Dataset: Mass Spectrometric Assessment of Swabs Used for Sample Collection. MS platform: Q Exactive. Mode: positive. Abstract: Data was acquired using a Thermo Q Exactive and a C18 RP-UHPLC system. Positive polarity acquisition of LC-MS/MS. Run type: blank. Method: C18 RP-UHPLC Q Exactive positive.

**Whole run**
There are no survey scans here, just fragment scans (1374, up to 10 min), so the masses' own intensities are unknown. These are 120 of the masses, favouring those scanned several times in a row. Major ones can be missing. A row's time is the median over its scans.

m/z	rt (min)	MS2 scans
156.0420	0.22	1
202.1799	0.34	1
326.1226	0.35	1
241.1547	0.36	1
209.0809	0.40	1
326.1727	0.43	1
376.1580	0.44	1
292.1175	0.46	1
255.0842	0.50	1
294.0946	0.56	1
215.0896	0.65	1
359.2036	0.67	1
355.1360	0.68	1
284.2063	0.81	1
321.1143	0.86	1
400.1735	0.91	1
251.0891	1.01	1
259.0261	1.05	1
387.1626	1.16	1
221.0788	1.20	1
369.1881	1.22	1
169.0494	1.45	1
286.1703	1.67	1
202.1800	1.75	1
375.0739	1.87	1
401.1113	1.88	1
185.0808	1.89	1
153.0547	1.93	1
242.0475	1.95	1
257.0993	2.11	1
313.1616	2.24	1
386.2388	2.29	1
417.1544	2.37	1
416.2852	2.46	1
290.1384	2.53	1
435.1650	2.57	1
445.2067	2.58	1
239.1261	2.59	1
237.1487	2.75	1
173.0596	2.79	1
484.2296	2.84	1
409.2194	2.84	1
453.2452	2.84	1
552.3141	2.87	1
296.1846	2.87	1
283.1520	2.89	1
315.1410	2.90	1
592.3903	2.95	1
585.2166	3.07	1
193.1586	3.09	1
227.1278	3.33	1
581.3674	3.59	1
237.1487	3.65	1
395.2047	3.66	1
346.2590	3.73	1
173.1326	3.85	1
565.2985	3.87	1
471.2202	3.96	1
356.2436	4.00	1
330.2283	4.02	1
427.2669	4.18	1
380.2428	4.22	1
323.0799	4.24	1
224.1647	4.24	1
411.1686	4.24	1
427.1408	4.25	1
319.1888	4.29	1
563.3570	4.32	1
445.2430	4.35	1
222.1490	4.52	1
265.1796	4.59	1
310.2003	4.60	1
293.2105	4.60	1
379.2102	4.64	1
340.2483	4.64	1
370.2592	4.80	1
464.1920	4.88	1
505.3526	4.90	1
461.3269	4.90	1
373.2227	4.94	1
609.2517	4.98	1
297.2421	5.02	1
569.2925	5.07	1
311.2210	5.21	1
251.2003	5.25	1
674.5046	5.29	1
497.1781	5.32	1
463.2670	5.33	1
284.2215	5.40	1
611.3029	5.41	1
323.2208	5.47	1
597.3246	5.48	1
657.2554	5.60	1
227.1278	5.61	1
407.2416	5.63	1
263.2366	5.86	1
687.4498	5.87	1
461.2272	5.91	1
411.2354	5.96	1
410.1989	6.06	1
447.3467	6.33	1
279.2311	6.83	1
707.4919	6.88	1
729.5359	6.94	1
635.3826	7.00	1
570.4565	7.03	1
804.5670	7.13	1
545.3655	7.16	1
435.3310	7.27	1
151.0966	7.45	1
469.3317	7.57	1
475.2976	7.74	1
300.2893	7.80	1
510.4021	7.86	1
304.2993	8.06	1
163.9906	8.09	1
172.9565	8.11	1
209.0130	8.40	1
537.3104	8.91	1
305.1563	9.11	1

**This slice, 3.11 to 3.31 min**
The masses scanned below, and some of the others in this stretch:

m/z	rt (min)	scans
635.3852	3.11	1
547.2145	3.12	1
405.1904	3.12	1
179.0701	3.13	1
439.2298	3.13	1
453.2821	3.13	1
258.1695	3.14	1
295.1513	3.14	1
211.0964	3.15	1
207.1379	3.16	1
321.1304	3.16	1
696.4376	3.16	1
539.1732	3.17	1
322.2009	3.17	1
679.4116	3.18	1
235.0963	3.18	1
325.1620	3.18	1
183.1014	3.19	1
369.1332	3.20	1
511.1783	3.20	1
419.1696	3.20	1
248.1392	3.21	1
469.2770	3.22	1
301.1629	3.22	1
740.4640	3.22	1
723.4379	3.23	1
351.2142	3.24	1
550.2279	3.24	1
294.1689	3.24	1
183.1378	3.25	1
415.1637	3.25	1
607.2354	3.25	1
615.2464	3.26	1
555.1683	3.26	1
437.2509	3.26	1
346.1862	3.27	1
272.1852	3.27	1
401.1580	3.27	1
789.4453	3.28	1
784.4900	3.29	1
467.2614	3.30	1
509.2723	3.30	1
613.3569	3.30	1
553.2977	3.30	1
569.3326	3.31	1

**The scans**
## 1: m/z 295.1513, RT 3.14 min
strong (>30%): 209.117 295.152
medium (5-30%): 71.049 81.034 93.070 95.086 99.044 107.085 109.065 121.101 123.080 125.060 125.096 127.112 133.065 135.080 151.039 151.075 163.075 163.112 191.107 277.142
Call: Likely formula C14H24O5 ([M+Na]+, ion C14H24NaO5+).
Peak assignments:
  m/z 71.049 C4H7O+
  m/z 81.034 C5H5O+
  m/z 93.070 C7H9+
  m/z 95.086 C7H11+
  m/z 99.044 C5H7O2+
  m/z 107.085 C8H11+
  m/z 109.065 C7H9O+
  m/z 121.101 C9H13+
  m/z 123.080 C8H11O+
  m/z 125.060 C7H9O2+
  m/z 125.096 C8H13O+
  m/z 127.112 C8H15O+
  m/z 133.065 C9H9O+
  m/z 135.080 C9H11O+
  m/z 151.039 C8H7O3+
  m/z 151.075 C9H11O2+
  m/z 163.112 C11H15O+
  m/z 191.107 C12H15O2+
  m/z 209.117 C12H17O3+
  m/z 277.142 C14H22NaO4+
  m/z 295.152 C14H24NaO5+ (precursor)

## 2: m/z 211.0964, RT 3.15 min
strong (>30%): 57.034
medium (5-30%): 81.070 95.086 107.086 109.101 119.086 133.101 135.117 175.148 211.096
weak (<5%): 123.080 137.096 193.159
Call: Likely formula C11H14O4 ([M+H]+, ion C11H15O4+).
Peak assignments:
  m/z 57.034 C3H5O+
  m/z 81.070 C6H9+
  m/z 95.086 C7H11+
  m/z 107.086 C8H11+
  m/z 109.101 C8H13+
  m/z 119.086 C9H11+
  m/z 123.080 C8H11O+
  m/z 133.101 C10H13+
  m/z 137.096 C9H13O+
  m/z 211.096 C11H15O4+ (precursor)

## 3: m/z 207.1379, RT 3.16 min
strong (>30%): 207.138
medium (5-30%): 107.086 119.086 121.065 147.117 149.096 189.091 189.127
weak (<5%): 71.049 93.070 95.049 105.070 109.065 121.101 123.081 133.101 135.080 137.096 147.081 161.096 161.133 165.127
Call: Likely formula C13H18O2 ([M+H]+, ion C13H19O2+).
Ranked candidates for C13H18O2 [M+H]+:
  4-Oxo-b-ionone, CC(=O)C=CC1=C(C)C(=O)CCC1(C)C, p=7%
  CC1=CCC2(O1)C(C)=CC(=O)CC2(C)C, p=6%
  3,5,5-trimethyl-4-[(E)-3-oxobut-1-enyl]cyclohex-3-en-1-one, CC(=O)C=CC1=C(C)CC(=O)CC1(C)C, p=5%
  none of these, p=82%
Peak assignments:
  m/z 71.049 C4H7O+
  m/z 93.070 C7H9+
  m/z 95.049 C6H7O+
  m/z 105.070 C8H9+
  m/z 107.086 C8H11+
  m/z 109.065 C7H9O+
  m/z 119.086 C9H11+
  m/z 121.065 C8H9O+
  m/z 121.101 C9H13+
  m/z 123.081 C8H11O+
  m/z 133.101 C10H13+
  m/z 135.080 C9H11O+
  m/z 137.096 C9H13O+
  m/z 147.081 C10H11O+
  m/z 147.117 C11H15+
  m/z 149.096 C10H13O+
  m/z 161.096 C11H13O+
  m/z 161.133 C12H17+
  m/z 165.127 C11H17O+
  m/z 189.127 C13H17O+
  m/z 207.138 C13H19O2+ (precursor)

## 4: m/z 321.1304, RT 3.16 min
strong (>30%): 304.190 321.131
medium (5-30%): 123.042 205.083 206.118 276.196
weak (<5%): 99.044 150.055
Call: Likely formula C15H22O6 ([M+Na]+, ion C15H22NaO6+).

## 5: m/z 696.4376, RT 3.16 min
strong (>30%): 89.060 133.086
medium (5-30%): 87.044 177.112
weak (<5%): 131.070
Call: Likely HO-PEG15-OH, OCCOCCOCCOCCOCCOCCOCCOCCOCCOCCOCCOCCOCCOCCOCCO (C30H62O16, [M+NH4]+).
Ranked candidates for C30H62O16 [M+NH4]+:
  HO-PEG15-OH, OCCOCCOCCOCCOCCOCCOCCOCCOCCOCCOCCOCCOCCOCCOCCO, p=74%
  none of these, p=26%
Peak assignments:
  m/z 87.044 C4H7O2+
  m/z 89.060 C4H9O2+ from *CCOCCO
  m/z 131.070 C6H11O3+
  m/z 133.086 C6H13O3+ from *CCOCCOCCO
  m/z 177.112 C8H17O4+ from *CCOCCOCCOCCO

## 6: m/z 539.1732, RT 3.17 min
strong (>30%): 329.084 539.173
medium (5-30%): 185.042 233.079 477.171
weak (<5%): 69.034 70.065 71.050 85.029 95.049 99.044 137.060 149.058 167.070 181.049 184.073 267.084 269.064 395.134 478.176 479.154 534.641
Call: Likely formula C23H32O13 ([M+Na]+, ion C23H32NaO13+).
Ranked candidates for C23H32O13 [M+Na]+:
  COc1cc(C=CCO)cc(OC)c1OC1OC(COC(=O)CC(C)(O)CC(=O)O)C(O)C(O)C1O, p=44%
  COC(=O)CCc1ccc(OC)cc1OC1OC(COC(=O)CC(C)(O)CC(=O)O)C(O)C(O)C1O, p=5%
  none of these, p=51%
Peak assignments:
  m/z 69.034 C4H5O+
  m/z 71.050 C4H7O+
  m/z 85.029 C4H5O2+
  m/z 95.049 C6H7O+
  m/z 99.044 C5H7O2+
  m/z 137.060 C8H9O2+
  m/z 149.058 C7H10NaO2+
  m/z 167.070 C9H11O3+
  m/z 181.049 C9H9O4+
  m/z 185.042 C6H10NaO5+
  m/z 233.079 C11H14NaO4+
  m/z 267.084 C11H16NaO6+
  m/z 269.064 C10H14NaO7+
  m/z 329.084 C12H18NaO9+
  m/z 395.134 C19H23O9+
  m/z 477.171 C22H30NaO10+
  m/z 479.154 C21H28NaO11+
  m/z 539.173 C23H32NaO13+ (precursor)

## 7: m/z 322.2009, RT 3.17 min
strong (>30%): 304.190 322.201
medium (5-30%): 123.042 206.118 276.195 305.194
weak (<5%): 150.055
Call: Likely formula C18H27NO4 ([M+H]+, ion C18H28NO4+).
Ranked candidates for C18H27NO4 [M+H]+:
  7-[5-[(E)-3-oxooct-1-enyl]-1,3-oxazol-4-yl]heptanoic acid, CCCCCC(=O)C=Cc1ocnc1CCCCCCC(=O)O, p=5%
  4-(10-carboxydecylamino)benzoic acid, O=C(O)CCCCCCCCCCNc1ccc(C(=O)O)cc1, p=5%
  none of these, p=90%
Peak assignments:
  m/z 150.055 C8H8NO2+
  m/z 206.118 C12H16NO2+
  m/z 276.195 C17H26NO2+
  m/z 304.190 C18H26NO3+
  m/z 322.201 C18H28NO4+ (precursor)

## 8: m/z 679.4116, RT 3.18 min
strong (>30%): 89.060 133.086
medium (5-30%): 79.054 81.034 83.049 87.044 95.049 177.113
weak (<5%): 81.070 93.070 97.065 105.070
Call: Elutes with scan 5, and the two masses fit one molecule, C30H62O16, as [M+NH4]+ there and [M+H]+ here. [M+H]+ of C30H62O16; best candidate, uncertain: HO-PEG15-OH, OCCOCCOCCOCCOCCOCCOCCOCCOCCOCCOCCOCCOCCOCCOCCO.
Ranked candidates for C30H62O16 [M+H]+:
  HO-PEG15-OH, OCCOCCOCCOCCOCCOCCOCCOCCOCCOCCOCCOCCOCCOCCOCCO, p=56%
  none of these, p=44%
Peak assignments:
  m/z 79.054 C6H7+
  m/z 81.034 C5H5O+
  m/z 81.070 C6H9+
  m/z 83.049 C5H7O+
  m/z 87.044 C4H7O2+
  m/z 89.060 C4H9O2+
  m/z 93.070 C7H9+
  m/z 95.049 C6H7O+
  m/z 97.065 C6H9O+
  m/z 105.070 C8H9+
  m/z 133.086 C6H13O3+
  m/z 177.113 C8H17O4+

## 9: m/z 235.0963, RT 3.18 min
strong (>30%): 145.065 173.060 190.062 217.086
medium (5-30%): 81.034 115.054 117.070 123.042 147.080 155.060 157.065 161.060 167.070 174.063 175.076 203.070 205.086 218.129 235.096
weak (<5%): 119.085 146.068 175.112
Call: Ion formula C13H15O4+; adduct and structure open.
Peak assignments:
  m/z 81.034 C5H5O+
  m/z 115.054 C9H7+
  m/z 117.070 C9H9+
  m/z 119.085 C9H11+
  m/z 145.065 C10H9O+
  m/z 147.080 C10H11O+
  m/z 157.065 C11H9O+
  m/z 161.060 C10H9O2+
  m/z 167.070 C9H11O3+
  m/z 173.060 C11H9O2+
  m/z 175.076 C11H11O2+
  m/z 190.062 C11H10O3+•
  m/z 203.070 C12H11O3+
  m/z 205.086 C12H13O3+
  m/z 217.086 C13H13O3+
  m/z 235.096 C13H15O4+ (precursor)

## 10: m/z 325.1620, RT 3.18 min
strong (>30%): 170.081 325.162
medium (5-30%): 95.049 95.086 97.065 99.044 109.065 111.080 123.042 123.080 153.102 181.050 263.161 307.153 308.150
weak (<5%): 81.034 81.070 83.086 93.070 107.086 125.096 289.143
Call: Ion formula probably C15H26NaO6+. A better scan would help confirm this.

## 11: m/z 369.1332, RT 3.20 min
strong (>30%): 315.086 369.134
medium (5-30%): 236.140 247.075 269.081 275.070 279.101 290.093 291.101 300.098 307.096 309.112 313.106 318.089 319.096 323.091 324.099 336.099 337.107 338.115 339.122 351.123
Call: Ion formula C21H21O6+; adduct and structure open.
Peak assignments:
  m/z 247.075 C17H11O2+
  m/z 269.081 C16H13O4+
  m/z 275.070 C18H11O3+
  m/z 279.101 C18H15O3+
  m/z 290.093 C19H14O3+•
  m/z 291.101 C19H15O3+
  m/z 307.096 C19H15O4+
  m/z 309.112 C19H17O4+
  m/z 313.106 C18H17O5+
  m/z 315.086 C17H15O6+
  m/z 318.089 C20H14O4+•
  m/z 319.096 C20H15O4+
  m/z 323.091 C19H15O5+
  m/z 324.099 C19H16O5+•
  m/z 337.107 C20H17O5+
  m/z 338.115 C20H18O5+•
  m/z 339.122 C20H19O5+
  m/z 351.123 C21H19O5+
  m/z 369.134 C21H21O6+ (precursor)

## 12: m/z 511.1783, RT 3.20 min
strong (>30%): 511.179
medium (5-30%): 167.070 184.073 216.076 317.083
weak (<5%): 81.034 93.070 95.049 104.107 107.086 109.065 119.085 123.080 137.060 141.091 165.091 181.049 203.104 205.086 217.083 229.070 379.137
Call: Precursor loses C5H8O4 to 379.137. Low-mass fragments fit 123.080 C8H11O+, 119.085 C9H11+, 109.065 C7H9O+, 107.086 C8H11+, 104.107 C5H14NO+, 95.049 C6H7O+, 93.070 C7H9+, 81.034 C5H5O+. No formula scored well. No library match.

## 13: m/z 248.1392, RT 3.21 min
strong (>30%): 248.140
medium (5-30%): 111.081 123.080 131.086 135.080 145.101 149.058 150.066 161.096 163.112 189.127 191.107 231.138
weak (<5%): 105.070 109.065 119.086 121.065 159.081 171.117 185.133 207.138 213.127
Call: [M+H]+ of C13H17N3O2; best candidate, uncertain: 3,N4-4-Oxo-(2E)-nonenal-cytosine, CCCCCC(=O)Cc1cnc2cc[nH]c(=O)n12.
Ranked candidates for C13H17N3O2 [M+H]+:
  3,N4-4-Oxo-(2E)-nonenal-cytosine, CCCCCC(=O)Cc1cnc2cc[nH]c(=O)n12, p=52%
  2-ethyl-N-(2-oxo-1,3-dihydrobenzimidazol-5-yl)butanamide, CCC(CC)C(=O)Nc1ccc2[nH]c(=O)[nH]c2c1, p=4%
  none of these, p=44%
Peak assignments:
  m/z 105.070 C8H9+
  m/z 109.065 C7H9O+
  m/z 111.081 C7H11O+
  m/z 119.086 C9H11+
  m/z 121.065 C8H9O+
  m/z 123.080 C8H11O+
  m/z 131.086 C10H11+
  m/z 135.080 C9H11O+
  m/z 145.101 C11H13+
  m/z 149.058 C7H7N3O+•
  m/z 150.066 C7H8N3O+
  m/z 159.081 C11H11O+
  m/z 161.096 C11H13O+
  m/z 163.112 C11H15O+
  m/z 191.107 C12H15O2+
  m/z 213.127 C13H15N3+•
  m/z 248.140 C13H18N3O2+ (precursor)

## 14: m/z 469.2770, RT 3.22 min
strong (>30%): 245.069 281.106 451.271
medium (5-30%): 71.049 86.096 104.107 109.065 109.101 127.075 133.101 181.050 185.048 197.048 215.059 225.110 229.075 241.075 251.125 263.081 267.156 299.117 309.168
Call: Low-mass fragments fit 133.101 C10H13+, 127.075 C7H11O2+, 109.101 C8H13+, 109.065 C7H9O+, 104.107 C5H14NO+, 86.096 C5H12N+, 71.049 C4H7O+. No formula scored well. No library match.

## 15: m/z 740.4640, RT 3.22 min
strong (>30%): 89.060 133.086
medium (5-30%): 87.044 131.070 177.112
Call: Likely HO-PEG16-OH, OCCOCCOCCOCCOCCOCCOCCOCCOCCOCCOCCOCCOCCOCCOCCOCCO (C32H66O17, [M+NH4]+).
Ranked candidates for C32H66O17 [M+NH4]+:
  HO-PEG16-OH, OCCOCCOCCOCCOCCOCCOCCOCCOCCOCCOCCOCCOCCOCCOCCOCCO, p=84%
  none of these, p=16%
Peak assignments:
  m/z 87.044 C4H7O2+
  m/z 89.060 C4H9O2+ from *CCOCCO
  m/z 131.070 C6H11O3+
  m/z 133.086 C6H13O3+ from *CCOCCOCCO
  m/z 177.112 C8H17O4+ from *CCOCCOCCOCCO

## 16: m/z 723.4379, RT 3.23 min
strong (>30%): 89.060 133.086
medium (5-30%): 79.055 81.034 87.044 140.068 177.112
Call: Elutes with scan 15, and the two masses fit one molecule, C32H66O17, as [M+NH4]+ there and [M+H]+ here. HO-PEG16-OH, OCCOCCOCCOCCOCCOCCOCCOCCOCCOCCOCCOCCOCCOCCOCCOCCO or a close isomer (C32H66O17, [M+H]+). Class: Organooxygen compounds.
Ranked candidates for C32H66O17 [M+H]+:
  HO-PEG16-OH, OCCOCCOCCOCCOCCOCCOCCOCCOCCOCCOCCOCCOCCOCCOCCOCCO, p=46%
  none of these, p=54%
Peak assignments:
  m/z 79.055 C6H7+
  m/z 81.034 C5H5O+
  m/z 87.044 C4H7O2+
  m/z 89.060 C4H9O2+
  m/z 133.086 C6H13O3+
  m/z 177.112 C8H17O4+

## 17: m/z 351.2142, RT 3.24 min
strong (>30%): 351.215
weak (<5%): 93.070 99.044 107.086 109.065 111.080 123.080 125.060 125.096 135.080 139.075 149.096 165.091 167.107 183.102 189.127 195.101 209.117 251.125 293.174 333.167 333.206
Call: Ion formula C20H31O5+; adduct and structure open.
Peak assignments:
  m/z 93.070 C7H9+
  m/z 99.044 C5H7O2+
  m/z 107.086 C8H11+
  m/z 109.065 C7H9O+
  m/z 111.080 C7H11O+
  m/z 123.080 C8H11O+
  m/z 125.060 C7H9O2+
  m/z 125.096 C8H13O+
  m/z 135.080 C9H11O+
  m/z 139.075 C8H11O2+
  m/z 149.096 C10H13O+
  m/z 165.091 C10H13O2+
  m/z 167.107 C10H15O2+
  m/z 183.102 C10H15O3+
  m/z 189.127 C13H17O+
  m/z 195.101 C11H15O3+
  m/z 209.117 C12H17O3+
  m/z 293.174 C17H25O4+
  m/z 333.206 C20H29O4+
  m/z 351.215 C20H31O5+ (precursor)

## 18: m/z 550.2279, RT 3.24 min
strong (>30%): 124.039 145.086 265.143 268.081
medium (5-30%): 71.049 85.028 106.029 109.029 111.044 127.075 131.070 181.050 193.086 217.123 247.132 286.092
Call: Tentative formulas, best first: C27H36NO11+ 0.78. The first would be C27H32O11 as [M+NH4]+. Under C27H36NO11+: fragment formulas: 286.092 C12H16NO7+, 268.081 C12H14NO6+, 265.143 C15H21O4+, 247.132 C15H19O3+, 217.123 C14H17O2+, 193.086 C11H13O3+, 181.050 C9H9O4+, 145.086 C7H13O3+, 131.070 C6H11O3+, 127.075 C7H11O2+, 111.044 C6H7O2+, 109.029 C6H5O2+, 85.028 C4H5O2+, 71.049 C4H7O+. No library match.

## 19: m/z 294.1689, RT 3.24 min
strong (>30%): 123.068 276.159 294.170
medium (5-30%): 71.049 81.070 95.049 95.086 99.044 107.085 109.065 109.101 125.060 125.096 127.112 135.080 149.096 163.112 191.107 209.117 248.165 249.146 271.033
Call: Ion formula probably C16H24NO4+.
Peak assignments:
  m/z 71.049 C4H7O+
  m/z 81.070 C6H9+
  m/z 95.049 C6H7O+
  m/z 95.086 C7H11+
  m/z 99.044 C5H7O2+
  m/z 107.085 C8H11+
  m/z 109.065 C7H9O+
  m/z 109.101 C8H13+
  m/z 123.068 C7H9NO+•
  m/z 125.060 C7H9O2+
  m/z 125.096 C8H13O+
  m/z 127.112 C8H15O+
  m/z 135.080 C9H11O+
  m/z 149.096 C10H13O+
  m/z 163.112 C11H15O+
  m/z 191.107 C12H15O2+
  m/z 209.117 C12H17O3+
  m/z 248.165 C15H22NO2+
  m/z 276.159 C16H22NO3+
  m/z 294.170 C16H24NO4+ (precursor)

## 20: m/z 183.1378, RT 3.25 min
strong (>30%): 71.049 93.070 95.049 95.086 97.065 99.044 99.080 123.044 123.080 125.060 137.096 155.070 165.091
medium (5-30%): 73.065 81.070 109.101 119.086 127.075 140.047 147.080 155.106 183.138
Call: Ion formula C11H19O2+; adduct and structure open.
Peak assignments:
  m/z 71.049 C4H7O+
  m/z 73.065 C4H9O+
  m/z 81.070 C6H9+
  m/z 93.070 C7H9+
  m/z 95.049 C6H7O+
  m/z 95.086 C7H11+
  m/z 97.065 C6H9O+
  m/z 99.044 C5H7O2+
  m/z 99.080 C6H11O+
  m/z 109.101 C8H13+
  m/z 119.086 C9H11+
  m/z 123.080 C8H11O+
  m/z 125.060 C7H9O2+
  m/z 127.075 C7H11O2+
  m/z 137.096 C9H13O+
  m/z 155.106 C9H15O2+
  m/z 183.138 C11H19O2+ (precursor)

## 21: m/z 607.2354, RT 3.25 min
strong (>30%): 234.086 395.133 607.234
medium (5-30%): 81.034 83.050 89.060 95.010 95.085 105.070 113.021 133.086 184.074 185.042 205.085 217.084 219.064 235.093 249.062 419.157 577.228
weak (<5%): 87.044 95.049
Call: Likely formula C28H40O13 ([M+Na]+, ion C28H40NaO13+).
Ranked candidates for C28H40O13 [M+Na]+:
  COc1cc(C(OC2OC(CO)C(O)C(O)C2O)C(C)Oc2c(OC)cc(CCCO)cc2OC)cc(OC)c1O (in silico), p=8%
  COc1cc(CCCO)cc(OC)c1OC(CO)Cc1cc(OC)c(OC2OC(CO)C(O)C(O)C2O)c(OC)c1, p=4%
  none of these, p=88%
Peak assignments:
  m/z 81.034 C5H5O+
  m/z 83.050 C5H7O+
  m/z 87.044 C4H7O2+
  m/z 89.060 C4H9O2+
  m/z 95.010 C3H4NaO2+
  m/z 95.049 C6H7O+
  m/z 95.085 C7H11+
  m/z 105.070 C8H9+
  m/z 113.021 C3H6NaO3+
  m/z 133.086 C6H13O3+
  m/z 185.042 C6H10NaO5+
  m/z 205.085 C10H14NaO3+
  m/z 217.084 C11H14NaO3+
  m/z 219.064 C10H12NaO4+
  m/z 234.086 C11H15NaO4+•
  m/z 235.093 C11H16NaO4+
  m/z 577.228 C27H38NaO12+
  m/z 607.234 C28H40NaO13+ (precursor)

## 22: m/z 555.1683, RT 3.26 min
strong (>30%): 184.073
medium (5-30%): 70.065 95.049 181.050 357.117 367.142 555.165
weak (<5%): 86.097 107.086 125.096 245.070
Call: Low-mass fragments fit 95.049 C6H7O+, 70.065 C4H8N+. No formula scored well. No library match.

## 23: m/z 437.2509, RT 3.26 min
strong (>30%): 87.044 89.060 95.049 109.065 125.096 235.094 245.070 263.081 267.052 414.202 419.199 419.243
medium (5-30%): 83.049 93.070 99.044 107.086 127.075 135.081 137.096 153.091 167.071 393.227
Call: Low-mass fragments fit 167.071 C9H11O3+, 137.096 C9H13O+, 135.081 C9H11O+, 125.096 C8H13O+, 109.065 C7H9O+, 107.086 C8H11+, 95.049 C6H7O+, 93.070 C7H9+, 89.060 C4H9O2+, 87.044 C4H7O2+, 83.049 C5H7O+. Often a marker: 89.060 (polyethylene glycol unit); isomers are possible. No formula scored well. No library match.

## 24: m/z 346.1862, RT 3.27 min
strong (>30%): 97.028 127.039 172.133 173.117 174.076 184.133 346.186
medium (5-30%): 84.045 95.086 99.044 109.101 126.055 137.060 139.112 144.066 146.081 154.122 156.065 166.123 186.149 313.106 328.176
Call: Precursor ion composition C16H28NO7+; no structure assigned.
Peak assignments:
  m/z 84.045 C4H6NO+
  m/z 95.086 C7H11+
  m/z 97.028 C5H5O2+
  m/z 99.044 C5H7O2+
  m/z 109.101 C8H13+
  m/z 126.055 C6H8NO2+
  m/z 127.039 C6H7O3+
  m/z 137.060 C8H9O2+
  m/z 139.112 C9H15O+
  m/z 144.066 C6H10NO3+
  m/z 146.081 C6H12NO3+
  m/z 154.122 C9H16NO+
  m/z 156.065 C7H10NO3+
  m/z 166.123 C10H16NO+
  m/z 172.133 C9H18NO2+
  m/z 173.117 C9H17O3+
  m/z 174.076 C7H12NO4+
  m/z 184.133 C10H18NO2+
  m/z 186.149 C10H20NO2+
  m/z 328.176 C16H26NO6+
  m/z 346.186 C16H28NO7+ (precursor)

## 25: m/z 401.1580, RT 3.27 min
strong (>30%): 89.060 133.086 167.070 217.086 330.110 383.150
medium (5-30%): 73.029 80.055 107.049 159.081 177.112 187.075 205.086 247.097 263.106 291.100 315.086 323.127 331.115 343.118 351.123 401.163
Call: Reads as calcium adduct ion (CaC16H29N2O7+).

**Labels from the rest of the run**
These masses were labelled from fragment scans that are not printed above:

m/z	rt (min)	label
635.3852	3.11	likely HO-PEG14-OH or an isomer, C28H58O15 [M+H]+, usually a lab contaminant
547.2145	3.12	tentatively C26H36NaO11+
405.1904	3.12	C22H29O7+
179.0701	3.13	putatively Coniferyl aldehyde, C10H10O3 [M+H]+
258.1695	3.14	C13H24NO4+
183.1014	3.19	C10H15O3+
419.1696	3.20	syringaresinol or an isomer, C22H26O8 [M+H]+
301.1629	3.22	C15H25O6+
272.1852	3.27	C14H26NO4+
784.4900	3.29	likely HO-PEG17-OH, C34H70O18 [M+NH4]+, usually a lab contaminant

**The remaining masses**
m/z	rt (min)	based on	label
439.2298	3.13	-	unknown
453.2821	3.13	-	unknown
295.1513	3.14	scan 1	probably C14H24O5 [M+Na]+
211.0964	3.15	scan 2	probably C11H14O4 [M+H]+
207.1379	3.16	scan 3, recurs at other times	probably C13H18O2 [M+H]+ (perhaps background, or a peak's tail)
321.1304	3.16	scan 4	probably C15H22O6 [M+Na]+
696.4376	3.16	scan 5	likely HO-PEG15-OH, C30H62O16 [M+NH4]+, usually a lab contaminant
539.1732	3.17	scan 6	probably C23H32O13 [M+Na]+
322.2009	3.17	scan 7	probably C18H27NO4 [M+H]+
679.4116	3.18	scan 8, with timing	probably [M+H]+ of the molecule that gives 696.4376 (likely HO-PEG15-OH), usually a lab contaminant
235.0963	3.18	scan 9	C13H15O4+
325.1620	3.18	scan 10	tentatively C15H26NaO6+
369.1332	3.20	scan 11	C21H21O6+
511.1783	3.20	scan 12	unknown
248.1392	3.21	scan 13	tentatively 3,N4-4-Oxo-(2E)-nonenal-cytosine, C13H17N3O2 [M+H]+
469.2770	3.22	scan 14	unknown
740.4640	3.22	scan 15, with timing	probably [M+NH4]+ of the molecule that gives 723.4379 (HO-PEG16-OH or an isomer), usually a lab contaminant
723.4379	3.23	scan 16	HO-PEG16-OH or an isomer, C32H66O17 [M+H]+, usually a lab contaminant
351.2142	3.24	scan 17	C20H31O5+
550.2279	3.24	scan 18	unknown
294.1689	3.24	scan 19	tentatively C16H24NO4+
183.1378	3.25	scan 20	C11H19O2+
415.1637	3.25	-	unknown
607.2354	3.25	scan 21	probably C28H40O13 [M+Na]+
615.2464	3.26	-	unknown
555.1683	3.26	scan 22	unknown
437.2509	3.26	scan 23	unknown
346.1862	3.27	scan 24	C16H28NO7+
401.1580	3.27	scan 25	probably a calcium adduct ion
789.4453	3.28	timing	probably [M+Na]+ of the molecule that gives 784.4900 (likely HO-PEG17-OH), usually a lab contaminant
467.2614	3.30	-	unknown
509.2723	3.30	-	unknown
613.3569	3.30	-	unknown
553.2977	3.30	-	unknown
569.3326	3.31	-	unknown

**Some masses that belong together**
- At 3.16 min, 2 masses probably come from one molecule, likely HO-PEG15-OH (C30H62O16), usually a lab contaminant: 696.4376 [M+NH4]+ and 679.4116 [M+H]+.
- At 3.23 min, 2 masses probably come from one molecule, HO-PEG16-OH or an isomer (C32H66O17), usually a lab contaminant: 723.4379 [M+H]+ and 740.4640 [M+NH4]+.
- At 3.29 min, 2 masses probably come from one molecule, likely HO-PEG17-OH (C34H70O18), usually a lab contaminant: 784.4900 [M+NH4]+ and 789.4453 [M+Na]+.